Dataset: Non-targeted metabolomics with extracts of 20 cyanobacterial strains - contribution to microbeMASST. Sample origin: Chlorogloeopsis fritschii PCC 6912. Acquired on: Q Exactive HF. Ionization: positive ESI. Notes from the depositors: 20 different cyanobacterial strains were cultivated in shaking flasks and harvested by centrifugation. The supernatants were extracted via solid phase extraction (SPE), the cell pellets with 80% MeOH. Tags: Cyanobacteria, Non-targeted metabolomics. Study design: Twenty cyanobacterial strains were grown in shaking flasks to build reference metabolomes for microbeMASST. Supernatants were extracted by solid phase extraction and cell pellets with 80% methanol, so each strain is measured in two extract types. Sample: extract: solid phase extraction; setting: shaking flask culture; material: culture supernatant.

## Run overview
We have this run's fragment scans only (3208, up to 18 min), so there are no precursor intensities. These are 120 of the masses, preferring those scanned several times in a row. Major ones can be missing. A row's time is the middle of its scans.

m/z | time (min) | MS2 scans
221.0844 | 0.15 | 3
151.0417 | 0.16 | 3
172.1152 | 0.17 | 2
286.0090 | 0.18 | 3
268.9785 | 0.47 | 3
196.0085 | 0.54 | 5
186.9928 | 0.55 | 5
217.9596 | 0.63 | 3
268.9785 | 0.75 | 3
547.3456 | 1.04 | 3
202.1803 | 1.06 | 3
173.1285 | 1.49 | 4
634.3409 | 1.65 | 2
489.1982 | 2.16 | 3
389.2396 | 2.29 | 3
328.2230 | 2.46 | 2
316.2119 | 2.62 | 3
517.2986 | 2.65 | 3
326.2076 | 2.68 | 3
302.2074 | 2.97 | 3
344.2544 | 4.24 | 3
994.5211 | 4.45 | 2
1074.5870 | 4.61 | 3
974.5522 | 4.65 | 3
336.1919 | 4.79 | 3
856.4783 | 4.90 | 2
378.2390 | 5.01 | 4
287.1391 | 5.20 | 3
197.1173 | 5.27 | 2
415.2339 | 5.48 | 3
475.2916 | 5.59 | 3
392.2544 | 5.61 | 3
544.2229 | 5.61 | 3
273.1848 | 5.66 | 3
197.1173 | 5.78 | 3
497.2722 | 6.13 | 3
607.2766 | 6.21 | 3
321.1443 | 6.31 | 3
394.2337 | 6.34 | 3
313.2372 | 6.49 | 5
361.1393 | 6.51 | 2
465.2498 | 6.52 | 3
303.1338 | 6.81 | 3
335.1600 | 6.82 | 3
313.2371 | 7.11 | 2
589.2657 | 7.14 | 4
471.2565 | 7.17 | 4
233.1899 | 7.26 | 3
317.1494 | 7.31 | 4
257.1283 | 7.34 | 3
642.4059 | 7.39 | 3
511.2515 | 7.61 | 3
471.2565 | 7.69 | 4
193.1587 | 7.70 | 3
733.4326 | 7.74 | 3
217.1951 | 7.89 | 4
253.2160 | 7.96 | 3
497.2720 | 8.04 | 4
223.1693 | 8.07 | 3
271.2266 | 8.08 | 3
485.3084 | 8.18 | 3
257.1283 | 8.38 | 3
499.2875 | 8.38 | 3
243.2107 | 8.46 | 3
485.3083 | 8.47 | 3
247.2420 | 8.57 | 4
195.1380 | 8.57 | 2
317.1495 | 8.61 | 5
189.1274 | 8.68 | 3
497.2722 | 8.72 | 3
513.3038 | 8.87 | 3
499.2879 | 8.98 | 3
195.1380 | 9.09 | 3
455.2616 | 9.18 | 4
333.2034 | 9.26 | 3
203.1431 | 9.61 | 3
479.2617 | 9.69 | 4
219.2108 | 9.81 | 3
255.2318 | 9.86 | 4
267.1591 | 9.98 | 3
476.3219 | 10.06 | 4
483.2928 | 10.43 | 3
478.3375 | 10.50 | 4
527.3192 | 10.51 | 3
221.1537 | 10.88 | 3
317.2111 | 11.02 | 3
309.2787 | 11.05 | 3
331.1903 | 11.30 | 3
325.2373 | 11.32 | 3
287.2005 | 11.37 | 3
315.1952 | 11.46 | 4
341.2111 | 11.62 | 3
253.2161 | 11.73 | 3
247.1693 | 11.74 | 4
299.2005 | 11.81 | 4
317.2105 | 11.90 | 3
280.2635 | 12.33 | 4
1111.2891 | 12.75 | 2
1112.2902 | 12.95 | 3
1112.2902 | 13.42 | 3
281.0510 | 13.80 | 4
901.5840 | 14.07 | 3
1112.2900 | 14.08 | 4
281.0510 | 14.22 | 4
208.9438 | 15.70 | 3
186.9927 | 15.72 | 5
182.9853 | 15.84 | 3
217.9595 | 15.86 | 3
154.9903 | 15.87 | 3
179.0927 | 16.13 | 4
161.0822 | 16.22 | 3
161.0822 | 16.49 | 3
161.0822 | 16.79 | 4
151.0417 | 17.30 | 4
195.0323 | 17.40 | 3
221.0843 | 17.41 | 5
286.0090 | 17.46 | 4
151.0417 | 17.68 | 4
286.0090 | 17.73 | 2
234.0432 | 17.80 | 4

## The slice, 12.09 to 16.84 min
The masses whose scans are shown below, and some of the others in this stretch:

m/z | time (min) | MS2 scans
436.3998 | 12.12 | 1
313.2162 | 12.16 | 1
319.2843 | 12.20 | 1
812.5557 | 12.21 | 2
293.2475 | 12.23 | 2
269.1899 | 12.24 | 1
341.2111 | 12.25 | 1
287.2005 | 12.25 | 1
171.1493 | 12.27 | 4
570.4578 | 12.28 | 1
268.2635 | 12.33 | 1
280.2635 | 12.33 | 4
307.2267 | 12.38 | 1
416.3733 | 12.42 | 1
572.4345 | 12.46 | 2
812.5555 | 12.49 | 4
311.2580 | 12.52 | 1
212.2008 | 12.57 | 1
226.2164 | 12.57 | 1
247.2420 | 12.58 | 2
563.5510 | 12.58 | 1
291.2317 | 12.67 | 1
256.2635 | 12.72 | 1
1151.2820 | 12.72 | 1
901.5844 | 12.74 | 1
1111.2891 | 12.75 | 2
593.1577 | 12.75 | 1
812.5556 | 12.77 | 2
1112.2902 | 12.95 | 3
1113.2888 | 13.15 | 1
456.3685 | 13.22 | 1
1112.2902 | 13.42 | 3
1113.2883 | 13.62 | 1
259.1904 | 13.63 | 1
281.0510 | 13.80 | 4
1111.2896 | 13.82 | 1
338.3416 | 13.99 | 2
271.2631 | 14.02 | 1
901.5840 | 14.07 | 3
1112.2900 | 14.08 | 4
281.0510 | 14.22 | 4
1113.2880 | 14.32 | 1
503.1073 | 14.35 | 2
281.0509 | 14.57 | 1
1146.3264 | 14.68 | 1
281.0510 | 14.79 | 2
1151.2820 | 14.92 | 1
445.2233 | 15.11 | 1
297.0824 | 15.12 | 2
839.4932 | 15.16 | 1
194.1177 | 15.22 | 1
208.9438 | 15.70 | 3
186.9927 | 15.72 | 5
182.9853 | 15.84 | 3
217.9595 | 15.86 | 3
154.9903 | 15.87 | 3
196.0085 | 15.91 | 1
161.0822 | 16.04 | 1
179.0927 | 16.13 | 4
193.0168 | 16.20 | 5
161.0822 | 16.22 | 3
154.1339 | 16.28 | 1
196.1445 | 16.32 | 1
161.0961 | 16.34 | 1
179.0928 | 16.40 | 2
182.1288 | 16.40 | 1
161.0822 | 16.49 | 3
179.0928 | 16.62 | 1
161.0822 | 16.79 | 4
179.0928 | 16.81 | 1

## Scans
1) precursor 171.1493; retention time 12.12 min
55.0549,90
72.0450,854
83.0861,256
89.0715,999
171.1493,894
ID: C9H19N2O+; most likely C9H18N2O as [M+H]+. No structure assigned. Confidence 0.90.
Peaks:
55.0549 C4H7+
72.0450 C3H6NO+ loss of C6H13N
83.0861 C6H11+ loss of C3H8N2O
89.0715 C3H9N2O+ loss of C6H10
171.1493 C9H19N2O+ precursor
Chance of each structure for C9H18N2O [M+H]+:
3-Cyclohexyl-1,1-dimethylurea, CN(C)C(=O)NC1CCCCC1 0.28
not listed 0.72

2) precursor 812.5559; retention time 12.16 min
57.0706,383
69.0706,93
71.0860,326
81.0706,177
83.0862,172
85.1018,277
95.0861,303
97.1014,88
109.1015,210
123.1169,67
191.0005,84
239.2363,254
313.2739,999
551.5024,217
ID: SQDG 16:0_16:0, C41H78O12S, [M+NH4]+; sulfoquinovosyldiacylglycerol by its class-specific fragments.
Peaks:
57.0706 C4H9+
69.0706 C5H9+
71.0860 C5H11+
81.0706 C6H9+
83.0862 C6H11+
85.1018 C6H13+
95.0861 C7H11+
97.1014 C7H13+
109.1015 C8H13+
123.1169 C9H15+
191.0005 C6H7O5S+
313.2739 C19H37O3+

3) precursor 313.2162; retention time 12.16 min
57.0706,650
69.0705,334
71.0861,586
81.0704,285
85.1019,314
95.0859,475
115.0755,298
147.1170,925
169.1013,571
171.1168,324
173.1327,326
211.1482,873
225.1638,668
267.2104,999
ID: Ion formula C21H29O2+; adduct and structure open. Confidence 1.00.
Peaks:
57.0706 C4H9+
69.0705 C5H9+
71.0861 C5H11+
81.0704 C6H9+
85.1019 C6H13+
95.0859 C7H11+
115.0755 C6H11O2+
147.1170 C11H15+
169.1013 C13H13+
171.1168 C13H15+
173.1327 C13H17+
211.1482 C16H19+
225.1638 C17H21+ loss of C4H8O2

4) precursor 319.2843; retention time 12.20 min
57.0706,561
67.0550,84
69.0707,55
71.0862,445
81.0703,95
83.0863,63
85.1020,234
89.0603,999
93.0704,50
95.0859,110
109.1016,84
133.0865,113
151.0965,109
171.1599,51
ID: C18H38O4, seen as [M+H]+. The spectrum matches Triethylene Glycol Monododecyl Ether, C(CCCCCC)CCCCCOCCOCCOCCO (MSI level 2). The spectrum does not place double bonds or branches.
Peaks:
57.0706 C4H9+
69.0707 C5H9+
71.0862 C5H11+
85.1020 C6H13+
151.0965 C6H15O4+

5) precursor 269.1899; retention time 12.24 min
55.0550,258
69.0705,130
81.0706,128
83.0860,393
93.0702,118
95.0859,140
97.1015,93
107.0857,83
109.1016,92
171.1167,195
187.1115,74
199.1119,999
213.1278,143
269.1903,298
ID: Ion formula C19H25O+; adduct and structure open. Confidence 0.99.
Peaks:
55.0550 C4H7+
69.0705 C5H9+
81.0706 C6H9+
83.0860 C6H11+
93.0702 C7H9+
95.0859 C7H11+
97.1015 C7H13+
107.0857 C8H11+
109.1016 C8H13+
171.1167 C13H15+ loss of C6H10O
187.1115 C13H15O+ loss of C6H10
199.1119 C14H15O+ loss of C5H10
213.1278 C15H17O+ loss of C4H8
269.1903 C19H25O+ precursor

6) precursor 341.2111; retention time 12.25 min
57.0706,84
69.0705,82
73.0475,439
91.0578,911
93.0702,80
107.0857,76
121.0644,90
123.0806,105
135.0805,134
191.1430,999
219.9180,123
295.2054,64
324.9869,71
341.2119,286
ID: Ion formula C22H29O3+; adduct and structure open.

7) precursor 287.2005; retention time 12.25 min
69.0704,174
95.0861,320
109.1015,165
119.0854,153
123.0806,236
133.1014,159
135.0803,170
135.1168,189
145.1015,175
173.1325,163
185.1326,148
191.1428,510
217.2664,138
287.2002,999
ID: Ion formula C19H27O2+; adduct and structure open. Confidence 1.00.
Peaks:
69.0704 C5H9+
95.0861 C7H11+
109.1015 C8H13+
119.0854 C9H11+
123.0806 C8H11O+
133.1014 C10H13+
135.0803 C9H11O+
135.1168 C10H15+
145.1015 C11H13+
173.1325 C13H17+
185.1326 C14H17+
191.1428 C13H19O+ loss of C6H8O
287.2002 C19H27O2+ precursor

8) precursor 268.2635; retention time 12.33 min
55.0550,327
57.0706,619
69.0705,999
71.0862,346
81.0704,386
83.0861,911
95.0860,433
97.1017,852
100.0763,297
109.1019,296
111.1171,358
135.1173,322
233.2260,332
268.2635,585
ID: Ion formula C17H34NO+; adduct and structure open. Confidence 1.00.
Peaks:
55.0550 C4H7+
57.0706 C4H9+
69.0705 C5H9+
71.0862 C5H11+
81.0704 C6H9+
83.0861 C6H11+
95.0860 C7H11+
97.1017 C7H13+
100.0763 C5H10NO+
109.1019 C8H13+
111.1171 C8H15+
135.1173 C10H15+
268.2635 C17H34NO+ precursor

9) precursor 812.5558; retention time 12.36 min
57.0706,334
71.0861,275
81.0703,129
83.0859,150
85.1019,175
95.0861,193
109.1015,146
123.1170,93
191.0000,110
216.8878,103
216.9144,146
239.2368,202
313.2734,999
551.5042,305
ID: Fragments are those of a sulfoquinovosyldiacylglycerol. Mass fits SQDG 16:0_16:0, C41H78O12S, as [M+NH4]+.
Peaks:
57.0706 C4H9+
71.0861 C5H11+
81.0703 C6H9+
83.0859 C6H11+
85.1019 C6H13+
95.0861 C7H11+
109.1015 C8H13+
123.1170 C9H15+
239.2368 C16H31O+
551.5042 C35H67O4+

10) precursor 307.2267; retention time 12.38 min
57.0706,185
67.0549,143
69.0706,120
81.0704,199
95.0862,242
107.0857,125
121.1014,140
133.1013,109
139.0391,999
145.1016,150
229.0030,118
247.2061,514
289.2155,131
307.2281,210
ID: Ion formula C19H31O3+; adduct and structure open. Confidence 0.98.
Peaks:
57.0706 C4H9+
67.0549 C5H7+
69.0706 C5H9+
81.0704 C6H9+
95.0862 C7H11+
107.0857 C8H11+
121.1014 C9H13+
133.1013 C10H13+
139.0391 C7H7O3+
145.1016 C11H13+
247.2061 C17H27O+ loss of C2H4O2
307.2281 C19H31O3+ precursor

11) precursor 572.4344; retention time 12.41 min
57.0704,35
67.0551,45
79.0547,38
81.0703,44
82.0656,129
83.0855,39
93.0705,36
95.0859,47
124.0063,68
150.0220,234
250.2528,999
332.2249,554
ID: Ion formula C32H62NO5S+; adduct and structure open. Confidence 0.98.
Peaks:
67.0551 C5H7+
81.0703 C6H9+
82.0656 C5H8N+
95.0859 C7H11+
124.0063 C2H6NO3S+
150.0220 C4H8NO3S+
250.2528 C17H32N+
Chance of each structure:
CCCCCC=CCCCCCCCC(=O)NC(CS(=O)(=O)O)C(O)C=CCCCCCCCCCCCC as [M+H]+ 0.41
CC(C)CCCCCCCCCC=CC(O)C(CS(=O)(=O)O)NC(=O)C(O)CCCCCCCCCCC(C)C as [M+H-H2O]+ 0.09
not listed 0.50

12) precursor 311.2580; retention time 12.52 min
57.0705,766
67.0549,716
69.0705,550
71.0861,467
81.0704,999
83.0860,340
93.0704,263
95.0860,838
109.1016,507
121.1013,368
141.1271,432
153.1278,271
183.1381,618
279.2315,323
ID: Likely the lipid FA 18:2;O methyl ester (C19H34O3, [M+H]+). Confidence 0.75.
Peaks:
57.0705 C4H9+
67.0549 C5H7+
69.0705 C5H9+
71.0861 C5H11+
81.0704 C6H9+
83.0860 C6H11+
93.0704 C7H9+
95.0860 C7H11+
109.1016 C8H13+
121.1013 C9H13+
141.1271 C9H17O+
153.1278 C10H17O+
183.1381 C11H19O2+

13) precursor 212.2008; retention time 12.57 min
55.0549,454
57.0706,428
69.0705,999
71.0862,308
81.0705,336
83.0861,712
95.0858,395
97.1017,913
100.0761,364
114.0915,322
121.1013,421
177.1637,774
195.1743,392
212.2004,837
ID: Ion formula C13H26NO+; adduct and structure open. Confidence 1.00.
Peaks:
55.0549 C4H7+
57.0706 C4H9+
69.0705 C5H9+
71.0862 C5H11+
81.0705 C6H9+
83.0861 C6H11+
95.0858 C7H11+
97.1017 C7H13+
100.0761 C5H10NO+
114.0915 C6H12NO+ loss of C7H14
177.1637 C13H21+ loss of H2O + NH3
195.1743 C13H23O+ loss of NH3
212.2004 C13H26NO+ precursor

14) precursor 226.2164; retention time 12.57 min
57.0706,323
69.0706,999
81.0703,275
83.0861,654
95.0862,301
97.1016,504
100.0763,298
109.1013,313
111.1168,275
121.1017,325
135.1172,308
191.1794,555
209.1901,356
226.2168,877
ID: Ion formula C14H28NO+; adduct and structure open. Confidence 1.00. Class: Fatty Acyls.
Peaks:
57.0706 C4H9+
69.0706 C5H9+
81.0703 C6H9+
83.0861 C6H11+
95.0862 C7H11+
97.1016 C7H13+
100.0763 C5H10NO+
109.1013 C8H13+
111.1168 C8H15+
121.1017 C9H13+
191.1794 C14H23+ loss of H2O + NH3
209.1901 C14H25O+ loss of NH3
226.2168 C14H28NO+ precursor

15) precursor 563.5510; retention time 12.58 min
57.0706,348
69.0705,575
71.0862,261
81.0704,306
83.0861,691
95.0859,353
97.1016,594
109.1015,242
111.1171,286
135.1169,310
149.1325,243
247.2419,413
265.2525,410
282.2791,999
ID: Ion formula C36H71N2O2+; adduct and structure open. Confidence 1.00.
Peaks:
57.0706 C4H9+
69.0705 C5H9+
71.0862 C5H11+
81.0704 C6H9+
83.0861 C6H11+
95.0859 C7H11+
97.1016 C7H13+
109.1015 C8H13+
111.1171 C8H15+
135.1169 C10H15+
149.1325 C11H17+
247.2419 C18H31+
265.2525 C18H33O+
282.2791 C18H36NO+

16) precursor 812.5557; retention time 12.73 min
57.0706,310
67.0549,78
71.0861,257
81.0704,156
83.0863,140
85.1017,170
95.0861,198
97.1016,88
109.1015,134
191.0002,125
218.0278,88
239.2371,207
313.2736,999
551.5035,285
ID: Lipid: SQDG 16:0_16:0 (C41H78O12S, [M+NH4]+). The spectrum gives chain length, not branching or attachment site.
Peaks:
57.0706 C4H9+
67.0549 C5H7+
71.0861 C5H11+
81.0704 C6H9+
83.0863 C6H11+
85.1017 C6H13+
95.0861 C7H11+
97.1016 C7H13+
109.1015 C8H13+
218.0278 C11H8NO2S+
239.2371 C16H31O+
551.5035 C35H67O4+

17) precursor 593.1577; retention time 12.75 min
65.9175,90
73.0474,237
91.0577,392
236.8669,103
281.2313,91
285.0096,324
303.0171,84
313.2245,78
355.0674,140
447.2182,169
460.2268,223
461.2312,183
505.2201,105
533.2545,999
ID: Likely siloxane background ion. This scan alone may not settle the call. Confidence 0.93.

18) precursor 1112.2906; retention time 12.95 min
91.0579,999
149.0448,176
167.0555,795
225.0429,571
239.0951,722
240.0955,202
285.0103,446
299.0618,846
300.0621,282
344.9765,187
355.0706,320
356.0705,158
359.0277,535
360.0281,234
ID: Likely siloxane background ion. Confidence 0.95.

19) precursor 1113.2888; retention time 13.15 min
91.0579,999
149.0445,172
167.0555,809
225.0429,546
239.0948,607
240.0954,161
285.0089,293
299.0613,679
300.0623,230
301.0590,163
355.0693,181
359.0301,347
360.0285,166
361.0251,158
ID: Likely siloxane background ion. Confidence 0.95.

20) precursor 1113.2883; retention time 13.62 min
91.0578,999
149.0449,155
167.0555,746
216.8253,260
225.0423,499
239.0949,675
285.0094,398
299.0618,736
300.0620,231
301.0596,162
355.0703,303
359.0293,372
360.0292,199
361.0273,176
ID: Likely siloxane background ion. Confidence 0.95.

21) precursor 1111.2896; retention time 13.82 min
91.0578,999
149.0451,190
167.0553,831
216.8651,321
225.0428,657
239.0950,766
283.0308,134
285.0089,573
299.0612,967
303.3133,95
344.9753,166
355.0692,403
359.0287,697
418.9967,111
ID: Likely siloxane background ion. Confidence 0.95.

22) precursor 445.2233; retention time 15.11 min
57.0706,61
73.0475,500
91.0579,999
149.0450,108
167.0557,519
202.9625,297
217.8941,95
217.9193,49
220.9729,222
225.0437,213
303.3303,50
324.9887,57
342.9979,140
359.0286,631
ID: Likely siloxane background ion. Confidence 0.95.

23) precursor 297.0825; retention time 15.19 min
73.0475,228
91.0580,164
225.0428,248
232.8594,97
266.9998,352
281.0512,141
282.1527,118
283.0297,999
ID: Probably not a sample metabolite as such: iron adduct ion, FeC10H25O4S+. Confidence 0.68.

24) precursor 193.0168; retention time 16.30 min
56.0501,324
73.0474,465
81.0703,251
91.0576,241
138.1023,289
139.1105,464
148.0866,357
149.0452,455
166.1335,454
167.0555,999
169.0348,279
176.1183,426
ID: Likely siloxane background ion. This scan alone may not settle the call. Confidence 0.93.

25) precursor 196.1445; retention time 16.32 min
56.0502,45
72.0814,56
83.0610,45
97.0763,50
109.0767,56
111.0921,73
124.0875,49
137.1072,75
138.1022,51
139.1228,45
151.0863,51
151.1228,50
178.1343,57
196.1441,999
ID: Ion formula probably C10H18N3O+. Confidence 0.67.
Peaks:
56.0502 C3H6N+
72.0814 C4H10N+
83.0610 C4H7N2+
97.0763 C5H9N2+ loss of C5H9NO
109.0767 C6H9N2+ loss of C4H9NO
111.0921 C6H11N2+ loss of C4H7NO
124.0875 C6H10N3+ loss of C4H8O
137.1072 C8H13N2+ loss of C2H5NO
138.1022 C7H12N3+ loss of C3H6O
139.1228 C8H15N2+ loss of C2H3NO
151.0863 C8H11N2O+ loss of C2H7N
151.1228 C9H15N2+ loss of CH3NO
178.1343 C10H16N3+ loss of H2O
196.1441 C10H18N3O+ precursor

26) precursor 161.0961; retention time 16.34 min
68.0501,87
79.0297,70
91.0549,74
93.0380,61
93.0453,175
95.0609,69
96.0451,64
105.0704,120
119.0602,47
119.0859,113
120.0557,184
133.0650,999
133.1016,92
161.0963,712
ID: Ion formula probably C11H13O+. The call may need more than this one scan. Confidence 0.84.
Peaks:
91.0549 C7H7+ loss of C4H6O
105.0704 C8H9+ loss of C3H4O
119.0859 C9H11+ loss of C2H2O
133.0650 C9H9O+ loss of C2H4
133.1016 C10H13+ loss of CO
161.0963 C11H13O+ precursor
Chance of each structure for C11H14O2 [M+H-H2O]+:
3-(4-ethylphenyl)propanoic Acid, CCc1ccc(CCC(=O)O)cc1 0.09
Ethyl 3-phenylpropionate, CCOC(=O)CCc1ccccc1 0.04
not listed 0.87

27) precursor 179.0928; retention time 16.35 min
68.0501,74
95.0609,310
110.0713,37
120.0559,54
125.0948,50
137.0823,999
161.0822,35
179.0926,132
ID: Ion formula C8H11N4O+; adduct and structure open. Confidence 1.00.
Peaks:
68.0501 C4H6N+
95.0609 C5H7N2+ loss of C3H4N2O
120.0559 C6H6N3+ loss of C2H5NO
137.0823 C6H9N4+ loss of C2H2O
179.0926 C8H11N4O+ precursor

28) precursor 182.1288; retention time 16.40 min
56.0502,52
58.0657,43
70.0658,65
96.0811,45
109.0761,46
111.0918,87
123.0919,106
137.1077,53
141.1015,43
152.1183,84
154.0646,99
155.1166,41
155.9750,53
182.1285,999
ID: Ion formula probably C9H16N3O+. Confidence 0.89.
Peaks:
56.0502 C3H6N+
58.0657 C3H8N+
70.0658 C4H8N+
96.0811 C6H10N+ loss of C3H6N2O
109.0761 C6H9N2+ loss of C3H7NO
111.0918 C6H11N2+ loss of C3H5NO
123.0919 C7H11N2+ loss of C2H5NO
137.1077 C8H13N2+ loss of CH3NO
152.1183 C8H14N3+ loss of CH2O
182.1285 C9H16N3O+ precursor

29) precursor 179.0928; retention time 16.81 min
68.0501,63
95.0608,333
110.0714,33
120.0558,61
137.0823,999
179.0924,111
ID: Ion formula C8H11N4O+; adduct and structure open. Confidence 1.00.
Peaks:
68.0501 C4H6N+
95.0608 C5H7N2+ loss of C3H4N2O
120.0558 C6H6N3+ loss of C2H5NO
137.0823 C6H9N4+ loss of C2H2O
179.0924 C8H11N4O+ precursor

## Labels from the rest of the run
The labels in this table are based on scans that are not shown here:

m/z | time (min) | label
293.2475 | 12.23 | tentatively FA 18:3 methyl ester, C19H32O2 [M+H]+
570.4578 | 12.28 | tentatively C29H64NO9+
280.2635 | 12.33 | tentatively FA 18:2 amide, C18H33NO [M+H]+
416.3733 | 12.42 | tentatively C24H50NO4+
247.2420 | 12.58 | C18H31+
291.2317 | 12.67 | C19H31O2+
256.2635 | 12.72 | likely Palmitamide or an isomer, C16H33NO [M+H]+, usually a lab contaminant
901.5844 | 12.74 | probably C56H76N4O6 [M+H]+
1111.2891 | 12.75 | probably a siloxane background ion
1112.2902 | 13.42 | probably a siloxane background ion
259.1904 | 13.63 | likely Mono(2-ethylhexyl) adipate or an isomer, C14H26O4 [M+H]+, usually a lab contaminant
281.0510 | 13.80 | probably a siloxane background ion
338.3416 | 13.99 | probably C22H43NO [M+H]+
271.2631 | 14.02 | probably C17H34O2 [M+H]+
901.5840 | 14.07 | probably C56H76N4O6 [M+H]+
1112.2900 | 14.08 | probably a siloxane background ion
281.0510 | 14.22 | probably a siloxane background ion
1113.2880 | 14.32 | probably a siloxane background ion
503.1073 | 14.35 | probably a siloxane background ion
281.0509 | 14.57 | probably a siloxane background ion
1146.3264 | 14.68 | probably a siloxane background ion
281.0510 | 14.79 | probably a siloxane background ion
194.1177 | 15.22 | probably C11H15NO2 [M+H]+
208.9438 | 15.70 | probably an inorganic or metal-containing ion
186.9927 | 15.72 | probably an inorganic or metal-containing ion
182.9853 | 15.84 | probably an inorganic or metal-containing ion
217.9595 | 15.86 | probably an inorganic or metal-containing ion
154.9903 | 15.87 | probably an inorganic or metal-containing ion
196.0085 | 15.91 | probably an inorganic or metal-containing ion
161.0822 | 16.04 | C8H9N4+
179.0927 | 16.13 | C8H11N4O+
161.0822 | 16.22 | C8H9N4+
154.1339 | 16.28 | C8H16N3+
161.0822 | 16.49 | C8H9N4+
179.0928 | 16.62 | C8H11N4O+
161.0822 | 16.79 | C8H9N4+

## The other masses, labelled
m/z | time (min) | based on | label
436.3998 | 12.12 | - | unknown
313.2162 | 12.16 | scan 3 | C21H29O2+
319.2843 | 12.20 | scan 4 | putatively Triethylene Glycol Monododecyl Ether or an isomer, C18H38O4 [M+H]+, usually a lab contaminant
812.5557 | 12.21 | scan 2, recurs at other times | SQDG 16:0_16:0, C41H78O12S [M+NH4]+ (perhaps background, or a peak's tail)
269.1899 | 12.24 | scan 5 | C19H25O+
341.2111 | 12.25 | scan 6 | probably C22H29O3+
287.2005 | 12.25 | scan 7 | C19H27O2+
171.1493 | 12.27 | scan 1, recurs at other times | probably C9H18N2O [M+H]+ (perhaps background, or a peak's tail)
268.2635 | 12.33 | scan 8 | C17H34NO+
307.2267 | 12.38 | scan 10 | C19H31O3+
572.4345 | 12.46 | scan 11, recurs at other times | C32H62NO5S+ (perhaps background, or a peak's tail)
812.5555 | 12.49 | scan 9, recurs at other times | SQDG 16:0_16:0, C41H78O12S [M+NH4]+ (perhaps background, or a peak's tail)
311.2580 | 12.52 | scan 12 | likely FA 18:2;O methyl ester, C19H34O3 [M+H]+
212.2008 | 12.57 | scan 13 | C13H26NO+
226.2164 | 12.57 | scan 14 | C14H28NO+
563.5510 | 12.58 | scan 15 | C36H71N2O2+
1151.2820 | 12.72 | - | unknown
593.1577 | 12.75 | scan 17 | probably a siloxane background ion
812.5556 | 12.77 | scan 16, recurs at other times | SQDG 16:0_16:0, C41H78O12S [M+NH4]+ (perhaps background, or a peak's tail)
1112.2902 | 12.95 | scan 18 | probably a siloxane background ion
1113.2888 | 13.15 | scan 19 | probably a siloxane background ion
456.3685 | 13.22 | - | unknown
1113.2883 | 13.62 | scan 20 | probably a siloxane background ion
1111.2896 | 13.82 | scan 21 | probably a siloxane background ion
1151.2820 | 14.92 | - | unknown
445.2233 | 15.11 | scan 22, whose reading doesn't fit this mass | unknown
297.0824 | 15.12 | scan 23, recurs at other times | probably an iron adduct ion (perhaps background, or a peak's tail)
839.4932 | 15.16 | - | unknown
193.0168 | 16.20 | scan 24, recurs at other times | probably a siloxane background ion (perhaps background, or a peak's tail)
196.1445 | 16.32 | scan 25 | tentatively C10H18N3O+
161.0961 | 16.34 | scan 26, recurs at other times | tentatively C11H13O+ (perhaps background, or a peak's tail)
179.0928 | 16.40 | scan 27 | C8H11N4O+
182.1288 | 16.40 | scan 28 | tentatively C9H16N3O+
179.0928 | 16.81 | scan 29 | C8H11N4O+